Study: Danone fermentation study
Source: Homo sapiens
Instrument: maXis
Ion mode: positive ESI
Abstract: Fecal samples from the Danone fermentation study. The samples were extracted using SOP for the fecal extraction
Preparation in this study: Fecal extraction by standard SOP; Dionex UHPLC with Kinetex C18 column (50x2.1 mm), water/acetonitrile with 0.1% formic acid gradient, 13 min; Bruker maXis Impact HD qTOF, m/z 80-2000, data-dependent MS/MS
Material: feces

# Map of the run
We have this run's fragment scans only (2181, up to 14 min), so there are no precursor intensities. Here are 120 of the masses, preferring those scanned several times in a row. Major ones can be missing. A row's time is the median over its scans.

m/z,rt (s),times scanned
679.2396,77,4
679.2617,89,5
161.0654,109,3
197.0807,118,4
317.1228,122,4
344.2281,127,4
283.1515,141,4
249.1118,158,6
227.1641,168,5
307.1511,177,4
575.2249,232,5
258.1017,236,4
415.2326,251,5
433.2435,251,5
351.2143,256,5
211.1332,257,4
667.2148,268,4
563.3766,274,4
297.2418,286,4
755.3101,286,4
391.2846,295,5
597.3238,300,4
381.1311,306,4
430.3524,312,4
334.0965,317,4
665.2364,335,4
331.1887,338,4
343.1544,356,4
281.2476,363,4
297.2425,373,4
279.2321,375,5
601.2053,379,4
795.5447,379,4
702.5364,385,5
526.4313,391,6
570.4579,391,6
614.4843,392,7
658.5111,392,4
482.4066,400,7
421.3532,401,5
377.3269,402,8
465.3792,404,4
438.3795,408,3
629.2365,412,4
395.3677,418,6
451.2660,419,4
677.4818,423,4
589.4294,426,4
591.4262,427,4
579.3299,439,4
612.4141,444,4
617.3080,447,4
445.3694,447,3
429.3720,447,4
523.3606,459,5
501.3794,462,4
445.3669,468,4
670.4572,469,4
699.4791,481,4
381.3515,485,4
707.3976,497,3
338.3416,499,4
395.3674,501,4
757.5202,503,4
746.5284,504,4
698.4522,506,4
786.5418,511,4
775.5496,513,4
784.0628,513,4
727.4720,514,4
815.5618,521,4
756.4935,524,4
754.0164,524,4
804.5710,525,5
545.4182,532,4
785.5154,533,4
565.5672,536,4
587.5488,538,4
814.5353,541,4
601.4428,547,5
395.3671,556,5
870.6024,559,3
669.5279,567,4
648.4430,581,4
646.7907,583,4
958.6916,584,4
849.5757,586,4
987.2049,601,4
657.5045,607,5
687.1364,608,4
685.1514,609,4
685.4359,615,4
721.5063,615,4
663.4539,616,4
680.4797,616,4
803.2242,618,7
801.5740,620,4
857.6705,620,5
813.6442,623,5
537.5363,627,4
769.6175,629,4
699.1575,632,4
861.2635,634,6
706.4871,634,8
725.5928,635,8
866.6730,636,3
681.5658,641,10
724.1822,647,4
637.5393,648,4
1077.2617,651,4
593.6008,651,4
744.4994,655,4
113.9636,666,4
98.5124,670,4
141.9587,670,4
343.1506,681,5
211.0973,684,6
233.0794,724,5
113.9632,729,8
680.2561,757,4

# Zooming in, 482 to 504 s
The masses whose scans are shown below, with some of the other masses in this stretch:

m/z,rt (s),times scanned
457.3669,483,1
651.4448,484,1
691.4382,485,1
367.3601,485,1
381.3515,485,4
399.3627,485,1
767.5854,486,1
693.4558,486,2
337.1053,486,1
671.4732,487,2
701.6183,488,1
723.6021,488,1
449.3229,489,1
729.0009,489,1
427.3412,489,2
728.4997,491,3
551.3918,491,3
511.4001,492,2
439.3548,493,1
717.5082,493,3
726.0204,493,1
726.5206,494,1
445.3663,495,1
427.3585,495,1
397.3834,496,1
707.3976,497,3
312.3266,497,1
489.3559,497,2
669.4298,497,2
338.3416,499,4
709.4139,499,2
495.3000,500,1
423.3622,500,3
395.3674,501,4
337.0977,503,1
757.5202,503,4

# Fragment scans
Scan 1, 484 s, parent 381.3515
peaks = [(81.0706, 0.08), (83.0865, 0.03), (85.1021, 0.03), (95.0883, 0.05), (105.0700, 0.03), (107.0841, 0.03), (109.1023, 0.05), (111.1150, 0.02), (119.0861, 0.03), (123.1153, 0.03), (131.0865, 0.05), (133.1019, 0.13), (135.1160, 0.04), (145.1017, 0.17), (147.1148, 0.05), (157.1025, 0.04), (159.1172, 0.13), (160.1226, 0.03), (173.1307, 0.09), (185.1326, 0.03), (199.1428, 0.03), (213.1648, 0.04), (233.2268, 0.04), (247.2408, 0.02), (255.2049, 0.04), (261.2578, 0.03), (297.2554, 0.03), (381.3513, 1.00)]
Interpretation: Tentative composition C28H45+. This scan alone may not settle the call. Confidence 0.90.
Peak assignments:
  m/z 81.0706 C6H9+
  m/z 105.0700 C8H9+
  m/z 119.0861 C9H11+
  m/z 133.1019 C10H13+
  m/z 135.1160 C10H15+
  m/z 145.1017 C11H13+
  m/z 159.1172 C12H15+
  m/z 185.1326 C14H17+
  m/z 233.2268 C17H29+
  m/z 247.2408 C18H31+
  m/z 261.2578 C19H33+
  m/z 381.3513 C28H45+ (precursor)

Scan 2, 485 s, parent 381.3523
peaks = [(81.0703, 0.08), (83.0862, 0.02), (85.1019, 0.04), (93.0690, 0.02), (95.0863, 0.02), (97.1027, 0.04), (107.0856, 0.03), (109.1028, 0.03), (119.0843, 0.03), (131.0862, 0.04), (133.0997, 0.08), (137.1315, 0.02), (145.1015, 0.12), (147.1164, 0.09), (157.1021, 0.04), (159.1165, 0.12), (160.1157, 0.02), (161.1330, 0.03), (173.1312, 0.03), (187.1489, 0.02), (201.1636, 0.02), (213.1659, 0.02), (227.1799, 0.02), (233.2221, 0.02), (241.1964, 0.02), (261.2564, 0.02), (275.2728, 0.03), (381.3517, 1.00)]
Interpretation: Ion C28H45+, likely [M+H-2H2O]+ of C28H48O2; structure open. Confidence 0.80. Class: Steroids and steroid derivatives.
Candidates for C28H48O2 [M+H-2H2O]+, with the chance of each:
  CC(C)C(C)CCC(C)C1CCC2C3C(O)C=C4CC(O)CCC4(C)C3CCC12C, p=10%
  none of these, p=90%
Peak assignments:
  m/z 81.0703 C6H9+
  m/z 83.0862 C6H11+
  m/z 85.1019 C6H13+
  m/z 93.0690 C7H9+
  m/z 95.0863 C7H11+
  m/z 107.0856 C8H11+
  m/z 131.0862 C10H11+
  m/z 137.1315 C10H17+
  m/z 145.1015 C11H13+
  m/z 147.1164 C11H15+
  m/z 159.1165 C12H15+
  m/z 161.1330 C12H17+
  m/z 173.1312 C13H17+
  m/z 187.1489 C14H19+
  m/z 201.1636 C15H21+
  m/z 227.1799 C17H23+
  m/z 261.2564 C19H33+
  m/z 275.2728 C20H35+
  m/z 381.3517 C28H45+ (precursor)

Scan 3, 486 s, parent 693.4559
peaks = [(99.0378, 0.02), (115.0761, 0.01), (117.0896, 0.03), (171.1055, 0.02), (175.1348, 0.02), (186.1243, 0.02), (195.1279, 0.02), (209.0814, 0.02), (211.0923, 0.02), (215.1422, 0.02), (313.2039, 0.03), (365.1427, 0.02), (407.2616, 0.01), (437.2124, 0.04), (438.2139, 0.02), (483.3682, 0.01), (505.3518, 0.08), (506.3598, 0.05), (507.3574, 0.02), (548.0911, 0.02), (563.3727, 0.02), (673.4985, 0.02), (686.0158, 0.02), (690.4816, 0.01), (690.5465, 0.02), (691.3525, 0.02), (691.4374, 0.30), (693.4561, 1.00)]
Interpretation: Ion formula C37H66NaO10+; adduct and structure open. This scan alone may not settle the call.

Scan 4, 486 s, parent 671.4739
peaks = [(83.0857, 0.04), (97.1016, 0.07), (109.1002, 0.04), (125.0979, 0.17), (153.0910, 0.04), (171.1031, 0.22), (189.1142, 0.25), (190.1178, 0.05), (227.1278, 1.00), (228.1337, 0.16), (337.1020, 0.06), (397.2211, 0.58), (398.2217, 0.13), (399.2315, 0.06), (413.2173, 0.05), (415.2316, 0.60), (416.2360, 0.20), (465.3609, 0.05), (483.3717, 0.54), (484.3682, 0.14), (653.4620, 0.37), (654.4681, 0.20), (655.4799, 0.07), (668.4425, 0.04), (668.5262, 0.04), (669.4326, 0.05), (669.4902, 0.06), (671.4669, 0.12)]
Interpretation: Tentative composition C37H67O10+.
Peak assignments:
  m/z 97.1016 C7H13+
  m/z 153.0910 C9H13O2+
  m/z 227.1278 C12H19O4+
  m/z 397.2211 C21H33O7+
  m/z 413.2173 C21H33O8+
  m/z 415.2316 C21H35O8+
  m/z 653.4620 C37H65O9+ (loss of H2O)
  m/z 654.4681 C37H66O9+•
  m/z 671.4669 C37H67O10+ (precursor)

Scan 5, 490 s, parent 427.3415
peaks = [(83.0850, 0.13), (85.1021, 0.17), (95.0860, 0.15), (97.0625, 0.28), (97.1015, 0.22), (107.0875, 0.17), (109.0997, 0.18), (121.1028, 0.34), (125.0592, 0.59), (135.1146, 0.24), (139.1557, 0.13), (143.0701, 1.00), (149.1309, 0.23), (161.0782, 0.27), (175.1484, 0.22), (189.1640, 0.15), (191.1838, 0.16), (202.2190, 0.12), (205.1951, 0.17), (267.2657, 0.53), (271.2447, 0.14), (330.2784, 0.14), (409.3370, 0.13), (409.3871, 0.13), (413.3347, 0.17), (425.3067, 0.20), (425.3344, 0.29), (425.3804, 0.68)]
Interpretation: Tentative composition C25H47O5+.

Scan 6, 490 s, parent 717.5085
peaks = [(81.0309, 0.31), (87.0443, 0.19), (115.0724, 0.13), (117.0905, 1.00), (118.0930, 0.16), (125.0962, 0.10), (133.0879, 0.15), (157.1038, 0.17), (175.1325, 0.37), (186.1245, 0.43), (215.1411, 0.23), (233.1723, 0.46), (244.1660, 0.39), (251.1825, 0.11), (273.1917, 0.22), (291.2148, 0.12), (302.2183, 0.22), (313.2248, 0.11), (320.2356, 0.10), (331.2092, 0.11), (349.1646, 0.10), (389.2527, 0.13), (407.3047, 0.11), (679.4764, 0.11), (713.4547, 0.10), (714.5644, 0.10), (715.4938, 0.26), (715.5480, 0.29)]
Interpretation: By mass alone: 125.0962 C8H13O+, 87.0443 C4H7O2+.

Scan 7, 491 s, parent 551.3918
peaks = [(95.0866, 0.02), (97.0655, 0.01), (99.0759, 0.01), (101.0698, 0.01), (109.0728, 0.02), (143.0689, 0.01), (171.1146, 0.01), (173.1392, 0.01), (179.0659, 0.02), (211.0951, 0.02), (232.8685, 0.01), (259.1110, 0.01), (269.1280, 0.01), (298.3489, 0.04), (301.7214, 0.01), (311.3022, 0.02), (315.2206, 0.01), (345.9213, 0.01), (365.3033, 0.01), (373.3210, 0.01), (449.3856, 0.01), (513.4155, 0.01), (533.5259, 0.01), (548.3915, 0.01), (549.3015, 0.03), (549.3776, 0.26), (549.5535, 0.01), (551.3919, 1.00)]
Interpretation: Tentative composition C30H56NaO7+. This scan alone may not settle the call.

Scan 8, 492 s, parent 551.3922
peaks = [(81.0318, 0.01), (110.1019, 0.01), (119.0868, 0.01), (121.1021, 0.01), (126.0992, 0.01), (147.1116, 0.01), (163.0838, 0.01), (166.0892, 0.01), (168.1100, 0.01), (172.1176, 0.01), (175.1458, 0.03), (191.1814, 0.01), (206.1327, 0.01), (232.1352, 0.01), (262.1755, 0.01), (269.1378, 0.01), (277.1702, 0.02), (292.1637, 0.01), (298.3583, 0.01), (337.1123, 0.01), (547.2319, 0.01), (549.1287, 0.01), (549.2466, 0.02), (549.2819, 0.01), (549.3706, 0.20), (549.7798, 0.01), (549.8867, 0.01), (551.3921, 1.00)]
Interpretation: Tentative composition C32H55O7+. This scan alone may not settle the call.

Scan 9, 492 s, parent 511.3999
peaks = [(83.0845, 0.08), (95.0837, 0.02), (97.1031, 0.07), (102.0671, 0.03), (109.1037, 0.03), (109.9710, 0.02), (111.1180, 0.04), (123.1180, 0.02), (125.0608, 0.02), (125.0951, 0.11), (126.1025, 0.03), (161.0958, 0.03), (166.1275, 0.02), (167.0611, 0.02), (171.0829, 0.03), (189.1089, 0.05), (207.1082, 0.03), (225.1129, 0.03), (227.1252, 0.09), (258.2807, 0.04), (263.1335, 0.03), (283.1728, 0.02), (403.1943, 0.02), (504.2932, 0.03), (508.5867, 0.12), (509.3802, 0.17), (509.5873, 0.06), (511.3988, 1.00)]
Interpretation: Tentative composition C30H55O6+.

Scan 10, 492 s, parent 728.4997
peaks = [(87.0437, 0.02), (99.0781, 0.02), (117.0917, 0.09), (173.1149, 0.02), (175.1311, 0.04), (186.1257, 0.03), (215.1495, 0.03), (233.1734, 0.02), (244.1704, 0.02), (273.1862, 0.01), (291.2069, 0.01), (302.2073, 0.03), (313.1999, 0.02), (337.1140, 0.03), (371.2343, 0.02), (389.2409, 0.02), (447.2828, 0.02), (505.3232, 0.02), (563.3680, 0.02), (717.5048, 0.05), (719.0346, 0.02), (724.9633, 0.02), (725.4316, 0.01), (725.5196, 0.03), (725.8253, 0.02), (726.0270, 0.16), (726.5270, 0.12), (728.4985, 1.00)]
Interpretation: By mass alone: 117.0917 C6H13O2+, 87.0437 C4H7O2+.

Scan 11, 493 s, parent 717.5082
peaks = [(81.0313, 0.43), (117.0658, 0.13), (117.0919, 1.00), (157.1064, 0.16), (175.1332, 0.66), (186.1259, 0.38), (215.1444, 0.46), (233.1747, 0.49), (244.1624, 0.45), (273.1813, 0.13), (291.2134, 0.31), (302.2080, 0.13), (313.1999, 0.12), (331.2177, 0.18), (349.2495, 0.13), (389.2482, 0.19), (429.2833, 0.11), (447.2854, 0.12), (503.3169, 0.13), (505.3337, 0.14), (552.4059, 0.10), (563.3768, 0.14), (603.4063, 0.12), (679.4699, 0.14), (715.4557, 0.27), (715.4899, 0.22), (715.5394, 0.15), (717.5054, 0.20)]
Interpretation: By mass alone: 117.0658 C4H9N2O2+.

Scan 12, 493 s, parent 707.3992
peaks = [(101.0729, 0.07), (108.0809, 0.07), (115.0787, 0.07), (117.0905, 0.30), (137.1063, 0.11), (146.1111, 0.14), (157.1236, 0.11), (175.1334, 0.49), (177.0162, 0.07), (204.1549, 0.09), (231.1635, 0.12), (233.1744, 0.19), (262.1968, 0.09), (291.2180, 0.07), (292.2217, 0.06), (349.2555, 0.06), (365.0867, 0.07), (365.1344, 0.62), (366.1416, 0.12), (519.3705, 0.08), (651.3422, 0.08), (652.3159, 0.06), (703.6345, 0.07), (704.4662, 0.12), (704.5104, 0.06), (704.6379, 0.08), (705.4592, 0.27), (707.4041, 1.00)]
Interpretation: By mass alone: 137.1063 C8H13N2+, 108.0809 C7H10N+.

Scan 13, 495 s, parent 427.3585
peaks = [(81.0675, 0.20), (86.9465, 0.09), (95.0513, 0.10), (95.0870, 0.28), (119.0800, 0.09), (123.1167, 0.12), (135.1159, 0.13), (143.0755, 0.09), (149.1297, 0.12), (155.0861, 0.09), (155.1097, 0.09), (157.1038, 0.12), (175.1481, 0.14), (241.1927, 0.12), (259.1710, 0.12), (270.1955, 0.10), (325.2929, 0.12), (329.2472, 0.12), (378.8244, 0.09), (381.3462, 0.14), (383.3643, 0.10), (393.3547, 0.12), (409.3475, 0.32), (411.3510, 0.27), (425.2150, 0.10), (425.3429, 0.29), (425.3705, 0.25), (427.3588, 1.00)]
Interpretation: Tentative composition C29H47O2+.

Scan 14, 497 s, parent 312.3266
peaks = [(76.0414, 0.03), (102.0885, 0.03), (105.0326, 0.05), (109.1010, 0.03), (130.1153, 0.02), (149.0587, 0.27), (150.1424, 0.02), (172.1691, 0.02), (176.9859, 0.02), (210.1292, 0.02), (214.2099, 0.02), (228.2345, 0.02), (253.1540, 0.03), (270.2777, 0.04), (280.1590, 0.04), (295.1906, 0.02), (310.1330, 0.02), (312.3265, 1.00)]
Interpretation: Tentative composition C20H42NO+. This scan alone may not settle the call.

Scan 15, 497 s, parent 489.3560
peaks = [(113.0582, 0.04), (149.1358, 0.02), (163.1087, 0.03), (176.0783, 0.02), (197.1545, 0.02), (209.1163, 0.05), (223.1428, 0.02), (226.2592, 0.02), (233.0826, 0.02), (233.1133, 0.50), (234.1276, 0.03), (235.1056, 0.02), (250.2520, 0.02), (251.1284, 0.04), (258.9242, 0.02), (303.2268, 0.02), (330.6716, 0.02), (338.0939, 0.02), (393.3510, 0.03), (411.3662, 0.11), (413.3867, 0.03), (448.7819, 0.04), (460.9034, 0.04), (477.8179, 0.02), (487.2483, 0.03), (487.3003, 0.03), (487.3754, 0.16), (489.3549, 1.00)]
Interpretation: Tentative composition C30H49O5+. This scan alone may not settle the call.

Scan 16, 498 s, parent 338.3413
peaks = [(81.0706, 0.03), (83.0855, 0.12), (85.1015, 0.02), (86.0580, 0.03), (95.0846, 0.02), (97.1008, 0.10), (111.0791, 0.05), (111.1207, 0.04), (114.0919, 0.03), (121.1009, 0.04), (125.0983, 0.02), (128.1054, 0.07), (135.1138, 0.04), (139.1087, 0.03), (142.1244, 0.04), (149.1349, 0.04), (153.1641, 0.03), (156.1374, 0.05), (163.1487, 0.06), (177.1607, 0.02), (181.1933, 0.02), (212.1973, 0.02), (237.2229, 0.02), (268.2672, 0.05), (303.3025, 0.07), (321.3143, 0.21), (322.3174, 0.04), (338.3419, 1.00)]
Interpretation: Likely the lipid FA 22:1 amide (C22H43NO, [M+H]+). Confidence 0.75.
Peak assignments:
  m/z 81.0706 C6H9+
  m/z 83.0855 C6H11+
  m/z 85.1015 C6H13+
  m/z 95.0846 C7H11+
  m/z 97.1008 C7H13+
  m/z 114.0919 C6H12NO+
  m/z 121.1009 C9H13+
  m/z 153.1641 C11H21+
  m/z 156.1374 C9H18NO+
  m/z 163.1487 C12H19+
  m/z 303.3025 C22H39+ (loss of H2O + NH3)
  m/z 321.3143 C22H41O+ (loss of NH3)
  m/z 338.3419 C22H44NO+ (precursor)

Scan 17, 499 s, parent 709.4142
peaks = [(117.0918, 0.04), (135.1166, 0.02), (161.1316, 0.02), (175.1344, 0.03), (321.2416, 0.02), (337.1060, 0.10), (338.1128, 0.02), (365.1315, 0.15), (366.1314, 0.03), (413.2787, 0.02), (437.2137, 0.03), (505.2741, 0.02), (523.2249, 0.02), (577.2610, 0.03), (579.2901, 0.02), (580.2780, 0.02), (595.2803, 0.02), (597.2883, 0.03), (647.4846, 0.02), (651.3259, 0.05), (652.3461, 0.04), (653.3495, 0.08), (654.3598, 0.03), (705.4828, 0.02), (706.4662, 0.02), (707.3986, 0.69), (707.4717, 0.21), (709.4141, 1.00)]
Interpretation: Neutral losses: C4H8 to 653.3495. By mass alone: 117.0918 C6H13O2+.

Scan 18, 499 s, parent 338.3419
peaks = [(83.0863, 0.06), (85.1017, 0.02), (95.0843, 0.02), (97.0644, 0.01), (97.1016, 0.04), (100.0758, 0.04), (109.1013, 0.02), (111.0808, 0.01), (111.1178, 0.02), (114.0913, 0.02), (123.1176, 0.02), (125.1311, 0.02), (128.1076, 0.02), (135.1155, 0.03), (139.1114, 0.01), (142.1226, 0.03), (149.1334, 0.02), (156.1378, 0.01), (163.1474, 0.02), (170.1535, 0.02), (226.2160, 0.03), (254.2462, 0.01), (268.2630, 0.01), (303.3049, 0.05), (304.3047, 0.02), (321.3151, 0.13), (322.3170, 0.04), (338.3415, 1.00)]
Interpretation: A weak lead: FA 22:1 amide, C22H43NO, [M+H]+. Confidence 0.50.
Peak assignments:
  m/z 83.0863 C6H11+
  m/z 85.1017 C6H13+
  m/z 97.0644 C6H9O+
  m/z 97.1016 C7H13+
  m/z 100.0758 C5H10NO+
  m/z 109.1013 C8H13+
  m/z 111.0808 C7H11O+
  m/z 114.0913 C6H12NO+
  m/z 123.1176 C9H15+
  m/z 128.1076 C7H14NO+
  m/z 139.1114 C9H15O+
  m/z 142.1226 C8H16NO+
  m/z 156.1378 C9H18NO+
  m/z 163.1474 C12H19+
  m/z 170.1535 C10H20NO+
  m/z 226.2160 C14H28NO+
  m/z 254.2462 C16H32NO+ (loss of C6H12)
  m/z 268.2630 C17H34NO+ (loss of C5H10)
  m/z 303.3049 C22H39+ (loss of H2O + NH3)
  m/z 321.3151 C22H41O+ (loss of NH3)
  m/z 338.3415 C22H44NO+ (precursor)

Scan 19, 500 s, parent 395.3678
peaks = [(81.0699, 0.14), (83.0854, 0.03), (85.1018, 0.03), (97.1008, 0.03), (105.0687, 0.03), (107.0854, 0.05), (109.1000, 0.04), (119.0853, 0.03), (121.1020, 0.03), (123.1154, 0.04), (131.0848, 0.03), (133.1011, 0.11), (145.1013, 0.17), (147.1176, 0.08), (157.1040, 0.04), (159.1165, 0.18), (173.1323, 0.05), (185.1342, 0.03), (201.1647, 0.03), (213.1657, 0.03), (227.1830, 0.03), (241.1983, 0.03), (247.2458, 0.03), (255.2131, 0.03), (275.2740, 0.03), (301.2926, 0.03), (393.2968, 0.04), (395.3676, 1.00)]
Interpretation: Tentative composition C29H47+. Confidence 0.88. Class: Steroids and steroid derivatives.
Candidates, with the chance of each:
  Ikshusterol, CCC(CCC(C)C1CCC2C3C(O)C=C4CC(O)CCC4(C)C3CCC12C)C(C)C as [M+H-2H2O]+, p=19%
  Stigmast-4-ene-3,6-diol, CCC(CCC(C)C1CCC2C3CC(O)C4=CC(O)CCC4(C)C3CCC12C)C(C)C as [M+H-2H2O]+, p=4%
  CCC(CCC(C)C1CCC2C3C=CC4=CC=CCC4(C)C3CCC12C)C(C)C as [M+H]+, p=4%
  none of these, p=73%
Peak assignments:
  m/z 81.0699 C6H9+
  m/z 83.0854 C6H11+
  m/z 85.1018 C6H13+
  m/z 97.1008 C7H13+
  m/z 105.0687 C8H9+
  m/z 107.0854 C8H11+
  m/z 119.0853 C9H11+
  m/z 121.1020 C9H13+
  m/z 131.0848 C10H11+
  m/z 133.1011 C10H13+
  m/z 145.1013 C11H13+
  m/z 147.1176 C11H15+
  m/z 159.1165 C12H15+
  m/z 173.1323 C13H17+
  m/z 275.2740 C20H35+
  m/z 395.3676 C29H47+ (precursor)

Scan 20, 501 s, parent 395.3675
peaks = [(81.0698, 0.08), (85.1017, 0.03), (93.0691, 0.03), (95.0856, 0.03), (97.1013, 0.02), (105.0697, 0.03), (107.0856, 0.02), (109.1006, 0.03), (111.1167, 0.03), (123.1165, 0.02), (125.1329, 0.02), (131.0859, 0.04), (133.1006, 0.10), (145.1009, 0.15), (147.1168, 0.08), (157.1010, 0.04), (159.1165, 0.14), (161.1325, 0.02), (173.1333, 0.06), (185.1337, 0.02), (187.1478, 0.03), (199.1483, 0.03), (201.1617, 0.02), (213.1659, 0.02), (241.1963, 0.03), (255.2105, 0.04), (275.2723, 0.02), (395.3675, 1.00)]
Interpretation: Tentative composition C29H47+. Confidence 0.88. Class: Steroids and steroid derivatives.
Candidates, with the chance of each:
  Ikshusterol, CCC(CCC(C)C1CCC2C3C(O)C=C4CC(O)CCC4(C)C3CCC12C)C(C)C as [M+H-2H2O]+, p=19%
  Stigmast-4-ene-3,6-diol, CCC(CCC(C)C1CCC2C3CC(O)C4=CC(O)CCC4(C)C3CCC12C)C(C)C as [M+H-2H2O]+, p=4%
  CCC(CCC(C)C1CCC2C3C=CC4=CC=CCC4(C)C3CCC12C)C(C)C as [M+H]+, p=4%
  none of these, p=73%
Peak assignments:
  m/z 81.0698 C6H9+
  m/z 85.1017 C6H13+
  m/z 93.0691 C7H9+
  m/z 95.0856 C7H11+
  m/z 97.1013 C7H13+
  m/z 105.0697 C8H9+
  m/z 107.0856 C8H11+
  m/z 109.1006 C8H13+
  m/z 111.1167 C8H15+
  m/z 123.1165 C9H15+
  m/z 125.1329 C9H17+
  m/z 131.0859 C10H11+
  m/z 133.1006 C10H13+
  m/z 145.1009 C11H13+
  m/z 147.1168 C11H15+
  m/z 157.1010 C12H13+
  m/z 159.1165 C12H15+
  m/z 161.1325 C12H17+
  m/z 173.1333 C13H17+
  m/z 187.1478 C14H19+
  m/z 199.1483 C15H19+
  m/z 255.2105 C19H27+
  m/z 275.2723 C20H35+
  m/z 395.3675 C29H47+ (precursor)

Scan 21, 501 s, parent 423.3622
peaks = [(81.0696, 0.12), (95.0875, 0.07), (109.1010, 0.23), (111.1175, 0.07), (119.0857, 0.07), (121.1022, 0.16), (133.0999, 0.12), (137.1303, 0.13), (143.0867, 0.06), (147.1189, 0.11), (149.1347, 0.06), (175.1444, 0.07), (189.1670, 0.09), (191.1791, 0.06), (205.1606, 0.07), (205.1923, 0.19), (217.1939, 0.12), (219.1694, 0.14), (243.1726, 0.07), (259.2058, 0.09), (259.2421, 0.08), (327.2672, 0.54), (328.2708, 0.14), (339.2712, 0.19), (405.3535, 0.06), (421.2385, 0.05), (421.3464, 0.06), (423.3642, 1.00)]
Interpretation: Ion C30H47O+, likely [M+H]+ of C30H46O; structure open.

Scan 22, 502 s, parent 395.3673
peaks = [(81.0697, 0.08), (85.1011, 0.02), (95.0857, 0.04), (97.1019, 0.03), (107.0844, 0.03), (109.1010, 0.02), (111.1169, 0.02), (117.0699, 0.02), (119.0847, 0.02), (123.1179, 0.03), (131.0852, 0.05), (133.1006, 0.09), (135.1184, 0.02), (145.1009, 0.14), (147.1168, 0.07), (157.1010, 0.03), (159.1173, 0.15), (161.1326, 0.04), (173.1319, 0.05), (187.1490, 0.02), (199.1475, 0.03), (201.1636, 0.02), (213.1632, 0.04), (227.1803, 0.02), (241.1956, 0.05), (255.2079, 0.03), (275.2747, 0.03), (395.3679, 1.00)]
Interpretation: Tentative composition C29H47+. Confidence 0.88. Class: Steroids and steroid derivatives.
Candidates, with the chance of each:
  Ikshusterol, CCC(CCC(C)C1CCC2C3C(O)C=C4CC(O)CCC4(C)C3CCC12C)C(C)C as [M+H-2H2O]+, p=19%
  Stigmast-4-ene-3,6-diol, CCC(CCC(C)C1CCC2C3CC(O)C4=CC(O)CCC4(C)C3CCC12C)C(C)C as [M+H-2H2O]+, p=4%
  CCC(CCC(C)C1CCC2C3C=CC4=CC=CCC4(C)C3CCC12C)C(C)C as [M+H]+, p=4%
  none of these, p=73%
Peak assignments:
  m/z 81.0697 C6H9+
  m/z 85.1011 C6H13+
  m/z 95.0857 C7H11+
  m/z 97.1019 C7H13+
  m/z 107.0844 C8H11+
  m/z 109.1010 C8H13+
  m/z 111.1169 C8H15+
  m/z 117.0699 C9H9+
  m/z 119.0847 C9H11+
  m/z 131.0852 C10H11+
  m/z 133.1006 C10H13+
  m/z 145.1009 C11H13+
  m/z 147.1168 C11H15+
  m/z 157.1010 C12H13+
  m/z 159.1173 C12H15+
  m/z 161.1326 C12H17+
  m/z 173.1319 C13H17+
  m/z 187.1490 C14H19+
  m/z 199.1475 C15H19+
  m/z 201.1636 C15H21+
  m/z 213.1632 C16H21+
  m/z 227.1803 C17H23+
  m/z 241.1956 C18H25+
  m/z 395.3679 C29H47+ (precursor)

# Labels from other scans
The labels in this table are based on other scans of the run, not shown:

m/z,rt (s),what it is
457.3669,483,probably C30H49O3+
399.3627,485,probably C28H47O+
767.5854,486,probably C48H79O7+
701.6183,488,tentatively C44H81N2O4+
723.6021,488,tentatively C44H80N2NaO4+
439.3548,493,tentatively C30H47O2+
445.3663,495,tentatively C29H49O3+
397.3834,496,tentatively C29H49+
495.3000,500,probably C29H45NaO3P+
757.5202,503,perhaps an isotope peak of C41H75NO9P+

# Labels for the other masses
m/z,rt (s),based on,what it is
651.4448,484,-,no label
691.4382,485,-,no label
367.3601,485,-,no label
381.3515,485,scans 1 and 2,probably C28H48O2 [M+H-2H2O]+
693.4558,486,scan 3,probably C37H66NaO10+
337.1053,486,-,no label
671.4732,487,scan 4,tentatively C37H67O10+
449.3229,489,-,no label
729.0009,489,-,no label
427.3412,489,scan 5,tentatively C25H47O5+
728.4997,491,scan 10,no label
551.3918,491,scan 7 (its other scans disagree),tentatively C30H56NaO7+
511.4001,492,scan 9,tentatively C30H55O6+
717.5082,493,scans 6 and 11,no label
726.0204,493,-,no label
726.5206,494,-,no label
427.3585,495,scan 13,tentatively C29H47O2+
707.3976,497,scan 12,no label
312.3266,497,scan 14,tentatively C20H42NO+
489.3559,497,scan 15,tentatively C30H49O5+
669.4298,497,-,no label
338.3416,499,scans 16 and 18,"likely FA 22:1 amide, C22H43NO [M+H]+, usually a lab contaminant"
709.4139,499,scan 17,no label
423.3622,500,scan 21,probably C30H46O [M+H]+
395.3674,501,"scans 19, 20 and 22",tentatively C29H47+
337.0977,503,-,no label